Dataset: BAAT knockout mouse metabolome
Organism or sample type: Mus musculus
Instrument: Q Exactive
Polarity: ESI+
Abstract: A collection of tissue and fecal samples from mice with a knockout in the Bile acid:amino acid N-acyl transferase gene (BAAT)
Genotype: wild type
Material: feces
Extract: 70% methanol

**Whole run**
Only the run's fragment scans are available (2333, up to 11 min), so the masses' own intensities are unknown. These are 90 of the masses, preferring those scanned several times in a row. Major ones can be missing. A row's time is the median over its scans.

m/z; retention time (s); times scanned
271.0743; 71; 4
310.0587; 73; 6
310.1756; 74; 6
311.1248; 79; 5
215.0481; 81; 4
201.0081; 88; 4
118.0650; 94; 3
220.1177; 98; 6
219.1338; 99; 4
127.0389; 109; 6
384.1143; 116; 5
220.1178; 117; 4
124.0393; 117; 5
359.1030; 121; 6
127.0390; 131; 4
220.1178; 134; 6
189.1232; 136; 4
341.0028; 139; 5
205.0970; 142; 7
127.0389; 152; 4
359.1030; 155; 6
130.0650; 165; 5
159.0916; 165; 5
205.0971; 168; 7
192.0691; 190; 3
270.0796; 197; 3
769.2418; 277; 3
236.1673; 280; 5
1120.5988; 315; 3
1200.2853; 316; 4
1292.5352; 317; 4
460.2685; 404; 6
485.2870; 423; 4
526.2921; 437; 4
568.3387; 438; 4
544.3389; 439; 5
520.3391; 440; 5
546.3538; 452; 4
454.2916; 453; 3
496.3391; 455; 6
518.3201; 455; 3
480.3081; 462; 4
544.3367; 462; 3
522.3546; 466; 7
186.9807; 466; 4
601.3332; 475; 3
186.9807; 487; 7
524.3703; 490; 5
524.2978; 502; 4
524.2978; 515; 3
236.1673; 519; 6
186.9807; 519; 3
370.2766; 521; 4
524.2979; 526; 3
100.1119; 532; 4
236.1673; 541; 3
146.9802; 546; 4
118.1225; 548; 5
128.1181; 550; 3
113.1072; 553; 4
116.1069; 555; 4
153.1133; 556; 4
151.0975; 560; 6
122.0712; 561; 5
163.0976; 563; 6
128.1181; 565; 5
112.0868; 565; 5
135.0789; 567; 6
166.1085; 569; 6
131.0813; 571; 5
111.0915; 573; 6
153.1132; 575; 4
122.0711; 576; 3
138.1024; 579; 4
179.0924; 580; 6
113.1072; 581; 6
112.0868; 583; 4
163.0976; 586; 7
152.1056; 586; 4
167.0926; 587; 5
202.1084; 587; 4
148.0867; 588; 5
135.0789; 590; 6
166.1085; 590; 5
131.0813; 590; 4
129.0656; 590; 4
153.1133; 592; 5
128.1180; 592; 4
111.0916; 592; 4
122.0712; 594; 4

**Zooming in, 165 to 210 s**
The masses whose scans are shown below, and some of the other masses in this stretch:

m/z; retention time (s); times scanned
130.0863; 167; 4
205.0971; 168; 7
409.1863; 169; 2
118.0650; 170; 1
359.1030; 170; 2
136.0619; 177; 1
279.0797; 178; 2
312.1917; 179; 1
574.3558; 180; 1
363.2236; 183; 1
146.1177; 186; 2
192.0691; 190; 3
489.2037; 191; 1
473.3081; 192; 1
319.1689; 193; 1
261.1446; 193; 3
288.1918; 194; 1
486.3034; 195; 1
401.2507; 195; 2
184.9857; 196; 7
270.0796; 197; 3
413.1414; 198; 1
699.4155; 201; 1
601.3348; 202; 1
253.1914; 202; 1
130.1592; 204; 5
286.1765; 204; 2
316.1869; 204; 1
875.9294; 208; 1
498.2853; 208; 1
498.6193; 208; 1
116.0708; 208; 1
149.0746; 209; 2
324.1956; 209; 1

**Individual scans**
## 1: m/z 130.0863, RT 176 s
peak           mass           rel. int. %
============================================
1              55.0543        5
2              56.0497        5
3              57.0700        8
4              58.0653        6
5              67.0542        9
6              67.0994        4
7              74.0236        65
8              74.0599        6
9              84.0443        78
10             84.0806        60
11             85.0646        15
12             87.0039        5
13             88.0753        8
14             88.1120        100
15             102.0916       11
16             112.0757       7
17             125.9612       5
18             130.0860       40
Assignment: Losses from the precursor: CH3NO to 85.0646, CH2O2 to 84.0806, C2H6O to 84.0443, C4H8 to 74.0236. Assigned ions: 102.0916 C5H12NO+, 85.0646 C5H9O+, 84.0806 C5H10N+, 84.0443 C4H6NO+, 74.0236 C2H4NO2+, 67.0542 C5H7+. The ion is C6H12NO2+. Confidence 1.00. Likely class: Carboxylic acids and derivatives.
Chance of each structure for C6H13NO3 [M+H-H2O]+: Hydroxyisoleucine, CC(O)C(C)C(N)C(=O)O: 10% | 2-amino-4-hydroxyhexanoic acid, CCC(O)CC(N)C(=O)O: 5% | not listed: 85%

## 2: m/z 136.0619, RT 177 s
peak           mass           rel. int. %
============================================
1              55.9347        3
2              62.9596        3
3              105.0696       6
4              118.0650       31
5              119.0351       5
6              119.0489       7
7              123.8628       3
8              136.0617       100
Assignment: Losses from the precursor: NH3 to 119.0351. Tentative composition C5H6N5+.

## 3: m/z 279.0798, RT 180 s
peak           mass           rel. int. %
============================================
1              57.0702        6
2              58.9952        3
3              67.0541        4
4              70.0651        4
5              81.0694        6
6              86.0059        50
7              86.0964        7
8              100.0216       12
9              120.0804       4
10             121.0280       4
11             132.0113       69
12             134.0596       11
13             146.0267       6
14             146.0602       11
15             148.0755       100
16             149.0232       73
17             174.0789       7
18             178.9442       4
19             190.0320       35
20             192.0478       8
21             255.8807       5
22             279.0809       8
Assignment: Assigned ions: 149.0232 C8H5O3+, 148.0755 C9H10NO+. Likely O=C(O)C1CSC(Cc2c[nH]c3ccc(O)cc23)N1 (C13H14N2O3S, [M+H]+). Confidence 0.72.
Chance of each structure for C13H14N2O3S [M+H]+: O=C(O)C1CSC(Cc2c[nH]c3ccc(O)cc23)N1: 72% | not listed: 28%

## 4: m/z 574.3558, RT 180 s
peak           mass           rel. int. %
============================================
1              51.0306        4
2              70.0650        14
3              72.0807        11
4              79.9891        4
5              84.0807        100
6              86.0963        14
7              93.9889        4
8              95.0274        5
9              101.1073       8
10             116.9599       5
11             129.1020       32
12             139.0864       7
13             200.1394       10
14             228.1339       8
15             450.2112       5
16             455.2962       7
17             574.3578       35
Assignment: Fragments with one fitting formula: 129.1020 C6H13N2O+, 86.0963 C5H12N+, 84.0807 C5H10N+, 72.0807 C4H10N+, 70.0650 C4H8N+.

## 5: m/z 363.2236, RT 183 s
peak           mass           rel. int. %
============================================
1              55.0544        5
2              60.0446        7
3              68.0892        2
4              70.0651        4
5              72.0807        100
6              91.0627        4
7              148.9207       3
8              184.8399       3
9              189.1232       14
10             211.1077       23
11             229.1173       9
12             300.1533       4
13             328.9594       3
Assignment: Tentative composition C15H31N4O6+. Another ion of the same compound would help confirm this. Confidence 0.73.

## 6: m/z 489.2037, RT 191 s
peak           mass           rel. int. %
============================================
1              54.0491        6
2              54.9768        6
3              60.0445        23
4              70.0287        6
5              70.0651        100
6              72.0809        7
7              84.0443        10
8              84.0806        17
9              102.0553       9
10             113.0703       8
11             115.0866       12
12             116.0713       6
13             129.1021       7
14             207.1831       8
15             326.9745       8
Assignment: Fragments with one fitting formula: 115.0866 C5H11N2O+, 84.0806 C5H10N+, 84.0443 C4H6NO+, 70.0651 C4H8N+, 60.0445 C2H6NO+.

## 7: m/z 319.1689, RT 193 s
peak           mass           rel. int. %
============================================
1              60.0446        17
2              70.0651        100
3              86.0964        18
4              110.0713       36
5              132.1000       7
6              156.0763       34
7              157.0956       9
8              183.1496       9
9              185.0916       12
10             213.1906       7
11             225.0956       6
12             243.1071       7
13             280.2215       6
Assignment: Tentative composition C13H24N3O6+. What was isolated is the M+1 isotope of that ion. Confidence 0.64.

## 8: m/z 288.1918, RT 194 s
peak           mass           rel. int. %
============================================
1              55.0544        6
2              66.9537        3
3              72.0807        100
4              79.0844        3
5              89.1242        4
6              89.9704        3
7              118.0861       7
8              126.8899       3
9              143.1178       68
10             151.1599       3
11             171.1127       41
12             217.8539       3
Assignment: Assigned ions: 171.1127 C8H15N2O2+, 143.1178 C7H15N2O+, 118.0861 C5H12NO2+, 72.0807 C4H10N+. Likely Ala-Val-Val, CC(N)C(=O)NC(C(=O)NC(C(=O)O)C(C)C)C(C)C or a close isomer (C13H25N3O4, [M+H]+). Confidence 0.71.

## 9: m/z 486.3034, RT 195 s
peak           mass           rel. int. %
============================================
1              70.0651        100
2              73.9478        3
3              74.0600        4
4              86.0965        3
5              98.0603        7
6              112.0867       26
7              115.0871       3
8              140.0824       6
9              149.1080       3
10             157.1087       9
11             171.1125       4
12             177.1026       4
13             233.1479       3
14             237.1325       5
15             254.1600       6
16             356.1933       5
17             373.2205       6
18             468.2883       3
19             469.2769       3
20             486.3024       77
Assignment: Peaks explained: 356.1933 C15H26N5O5+, 157.1087 C6H13N4O+, 140.0824 C6H10N3O+, 112.0867 C5H10N3+, 98.0603 C5H8NO+, 70.0651 C4H8N+. C21H40N7O6+; most likely C21H39N7O6 as [M+H]+. No structure assigned. Confidence 0.87.
Chance of each structure for C21H39N7O6 [M+H]+: CCC(C)C(NC(=O)C(NC(=O)C1CCCN1C(=O)C(N)CCCNC(=N)N)C(C)O)C(=O)O (in silico): 9% | CC(C)CC(NC(=O)C(NC(=O)C1CCCN1C(=O)C(N)CCCNC(=N)N)C(C)O)C(=O)O (in silico): 7% | not listed: 84%

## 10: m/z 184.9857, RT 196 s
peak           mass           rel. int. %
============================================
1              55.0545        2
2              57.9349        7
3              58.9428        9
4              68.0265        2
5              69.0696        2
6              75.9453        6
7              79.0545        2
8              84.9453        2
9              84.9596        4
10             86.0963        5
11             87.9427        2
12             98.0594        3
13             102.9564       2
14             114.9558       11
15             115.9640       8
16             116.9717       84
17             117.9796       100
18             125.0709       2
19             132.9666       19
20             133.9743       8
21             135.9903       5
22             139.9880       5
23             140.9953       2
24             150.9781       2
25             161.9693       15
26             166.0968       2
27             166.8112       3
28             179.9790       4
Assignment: Reads as inorganic or metal-containing ion. Confidence 0.80.

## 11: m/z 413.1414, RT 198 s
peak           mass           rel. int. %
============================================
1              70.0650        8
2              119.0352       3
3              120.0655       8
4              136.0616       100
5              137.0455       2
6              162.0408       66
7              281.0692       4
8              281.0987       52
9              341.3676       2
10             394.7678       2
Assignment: Losses from the precursor: C5H8O4 to 281.0987. Peaks explained: 162.0408 C6H4N5O+, 136.0616 C5H6N5+. Likely N6-Threonylcarbamoyladenosine, CC(O)C(NC(=O)Nc1ncnc2c1ncn2C1OC(CO)C(O)C1O)C(=O)O (C15H20N6O8, [M+H]+). Confidence 0.76.
Chance of each structure for C15H20N6O8 [M+H]+: N6-Threonylcarbamoyladenosine, CC(O)C(NC(=O)Nc1ncnc2c1ncn2C1OC(CO)C(O)C1O)C(=O)O: 76% | not listed: 24%

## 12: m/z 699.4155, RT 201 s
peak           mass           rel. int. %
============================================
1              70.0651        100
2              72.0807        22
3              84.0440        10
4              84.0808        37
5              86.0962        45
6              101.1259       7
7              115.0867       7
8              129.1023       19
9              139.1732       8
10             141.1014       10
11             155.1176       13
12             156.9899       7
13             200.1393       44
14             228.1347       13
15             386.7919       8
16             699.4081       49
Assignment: Fragments with one fitting formula: 129.1023 C6H13N2O+, 86.0962 C5H12N+, 84.0808 C5H10N+, 72.0807 C4H10N+, 70.0651 C4H8N+.

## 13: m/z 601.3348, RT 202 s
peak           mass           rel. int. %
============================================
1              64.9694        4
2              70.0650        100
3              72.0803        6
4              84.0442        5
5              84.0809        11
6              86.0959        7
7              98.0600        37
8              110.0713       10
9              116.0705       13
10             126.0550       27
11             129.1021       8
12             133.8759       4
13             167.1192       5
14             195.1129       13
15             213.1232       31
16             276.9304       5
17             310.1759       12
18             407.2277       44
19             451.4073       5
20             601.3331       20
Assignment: Assigned ions: 407.2277 C20H31N4O5+, 213.1232 C10H17N2O3+, 98.0600 C5H8NO+, 70.0650 C4H8N+. Likely O=C(O)C1CCCN1C(=O)C1CCCN1C(=O)C1CCCN1C(=O)C1CCCN1C(=O)C1CCCN1C(=O)C1CCCN1 or a close isomer (C30H44N6O7, [M+H]+). Confidence 0.74.

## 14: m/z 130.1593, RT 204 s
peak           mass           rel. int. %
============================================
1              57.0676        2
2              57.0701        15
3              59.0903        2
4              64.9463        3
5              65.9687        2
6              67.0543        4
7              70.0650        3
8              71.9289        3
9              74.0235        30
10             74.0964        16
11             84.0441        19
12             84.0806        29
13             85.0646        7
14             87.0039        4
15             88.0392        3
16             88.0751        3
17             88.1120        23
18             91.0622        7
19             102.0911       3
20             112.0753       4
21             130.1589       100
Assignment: Losses from the precursor: C3H6 to 88.1120, C4H8 to 74.0964. Fragment formulas: 88.1120 C5H14N+, 74.0964 C4H12N+. The ion is C8H20N+.

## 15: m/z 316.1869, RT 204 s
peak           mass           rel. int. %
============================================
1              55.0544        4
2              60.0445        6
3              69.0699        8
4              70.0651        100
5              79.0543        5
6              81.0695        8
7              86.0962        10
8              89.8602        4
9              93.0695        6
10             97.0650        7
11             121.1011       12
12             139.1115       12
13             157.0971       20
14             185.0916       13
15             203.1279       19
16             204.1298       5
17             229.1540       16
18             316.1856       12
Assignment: Peaks explained: 203.1279 C10H19O4+, 157.0971 C7H13N2O2+, 70.0651 C4H8N+. Tentatively Ser-Pro-Ile, CCC(C)C(NC(=O)C1CCCN1C(=O)C(N)CO)C(=O)O or a related isomer (C14H25N3O5, [M+H]+). Confidence 0.51.
Chance of each structure for C14H25N3O5 [M+H]+: Ser-Pro-Ile, CCC(C)C(NC(=O)C1CCCN1C(=O)C(N)CO)C(=O)O: 12% | Ser-Pro-Leu, CC(C)CC(NC(=O)C1CCCN1C(=O)C(N)CO)C(=O)O: 5% | not listed: 83%

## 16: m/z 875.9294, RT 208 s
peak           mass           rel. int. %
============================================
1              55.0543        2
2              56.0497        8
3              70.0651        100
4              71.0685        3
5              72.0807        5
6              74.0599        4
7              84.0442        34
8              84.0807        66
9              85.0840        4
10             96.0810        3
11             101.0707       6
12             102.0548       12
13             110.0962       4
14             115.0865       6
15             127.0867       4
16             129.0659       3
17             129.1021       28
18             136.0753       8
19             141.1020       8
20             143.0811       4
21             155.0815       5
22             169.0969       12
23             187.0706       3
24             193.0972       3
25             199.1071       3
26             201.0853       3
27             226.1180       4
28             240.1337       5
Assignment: Fragments with one fitting formula: 129.1021 C6H13N2O+, 102.0548 C4H8NO2+, 84.0807 C5H10N+, 84.0442 C4H6NO+, 70.0651 C4H8N+.

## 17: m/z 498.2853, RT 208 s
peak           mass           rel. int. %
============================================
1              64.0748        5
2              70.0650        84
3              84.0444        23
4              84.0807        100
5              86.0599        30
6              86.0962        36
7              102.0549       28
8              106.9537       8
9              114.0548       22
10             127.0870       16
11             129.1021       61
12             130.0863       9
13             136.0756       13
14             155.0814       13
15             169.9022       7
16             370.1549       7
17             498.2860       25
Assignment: Fragments with one fitting formula: 129.1021 C6H13N2O+, 86.0962 C5H12N+, 86.0599 C4H8NO+, 84.0807 C5H10N+, 70.0650 C4H8N+. Ranked ion formulas (unconfirmed): C30H36N5O2+, score 0.13.

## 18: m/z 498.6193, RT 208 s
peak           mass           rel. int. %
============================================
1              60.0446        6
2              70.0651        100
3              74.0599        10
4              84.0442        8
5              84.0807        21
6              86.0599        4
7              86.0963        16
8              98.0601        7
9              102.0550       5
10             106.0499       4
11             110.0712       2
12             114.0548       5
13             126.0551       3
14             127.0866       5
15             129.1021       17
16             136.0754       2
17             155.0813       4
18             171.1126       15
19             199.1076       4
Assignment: Fragments with one fitting formula: 171.1126 C8H15N2O2+, 129.1021 C6H13N2O+, 86.0963 C5H12N+, 84.0807 C5H10N+, 70.0651 C4H8N+.

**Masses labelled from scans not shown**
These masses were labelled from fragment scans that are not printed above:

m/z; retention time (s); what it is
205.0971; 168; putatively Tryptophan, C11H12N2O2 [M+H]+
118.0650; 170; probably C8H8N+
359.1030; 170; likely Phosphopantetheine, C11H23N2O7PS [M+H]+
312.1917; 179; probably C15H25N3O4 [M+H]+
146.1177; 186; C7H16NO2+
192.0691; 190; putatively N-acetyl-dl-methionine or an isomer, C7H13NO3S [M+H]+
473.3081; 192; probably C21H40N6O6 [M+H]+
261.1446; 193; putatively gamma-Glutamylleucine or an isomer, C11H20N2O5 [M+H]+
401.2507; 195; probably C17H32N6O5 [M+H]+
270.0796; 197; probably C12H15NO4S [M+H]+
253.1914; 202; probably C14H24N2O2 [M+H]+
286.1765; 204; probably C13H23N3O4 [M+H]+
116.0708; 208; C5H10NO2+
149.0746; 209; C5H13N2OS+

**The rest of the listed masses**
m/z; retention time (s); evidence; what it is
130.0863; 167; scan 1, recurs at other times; C6H12NO2+ (perhaps background, or a peak's tail)
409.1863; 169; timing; probably [2M+H]+ of the molecule that gives 205.0971 (putatively Tryptophan)
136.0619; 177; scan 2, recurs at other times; tentatively C5H6N5+ (perhaps background, or a peak's tail)
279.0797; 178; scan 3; likely O=C(O)C1CSC(Cc2c[nH]c3ccc(O)cc23)N1, C13H14N2O3S [M+H]+
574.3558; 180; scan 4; not assigned
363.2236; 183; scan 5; tentatively C15H31N4O6+
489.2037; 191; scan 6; not assigned
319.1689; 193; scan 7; perhaps an isotope peak of C13H24N3O6+
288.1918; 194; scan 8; likely Ala-Val-Val or an isomer, C13H25N3O4 [M+H]+
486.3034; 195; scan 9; probably C21H39N7O6 [M+H]+
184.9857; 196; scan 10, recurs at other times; probably an inorganic or metal-containing ion (perhaps background, or a peak's tail)
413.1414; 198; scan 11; likely N6-Threonylcarbamoyladenosine, C15H20N6O8 [M+H]+
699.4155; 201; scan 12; not assigned
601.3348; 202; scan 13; likely O=C(O)C1CCCN1C(=O)C1CCCN1C(=O)C1CCCN1C(=O)C1CCCN1C(=O)C1CCCN1C(=O)C1CCCN1 or an isomer, C30H44N6O7 [M+H]+, usually a lab contaminant
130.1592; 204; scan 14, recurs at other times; probably C8H20N+ (perhaps background, or a peak's tail)
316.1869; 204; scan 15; tentatively Ser-Pro-Ile or an isomer, C14H25N3O5 [M+H]+
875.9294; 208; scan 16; not assigned
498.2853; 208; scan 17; not assigned
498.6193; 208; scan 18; not assigned
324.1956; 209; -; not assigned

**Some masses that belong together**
- At 168 s, 2 masses probably come from one molecule, putatively Tryptophan (C11H12N2O2): 205.0971 [M+H]+ and 409.1863 [2M+H]+.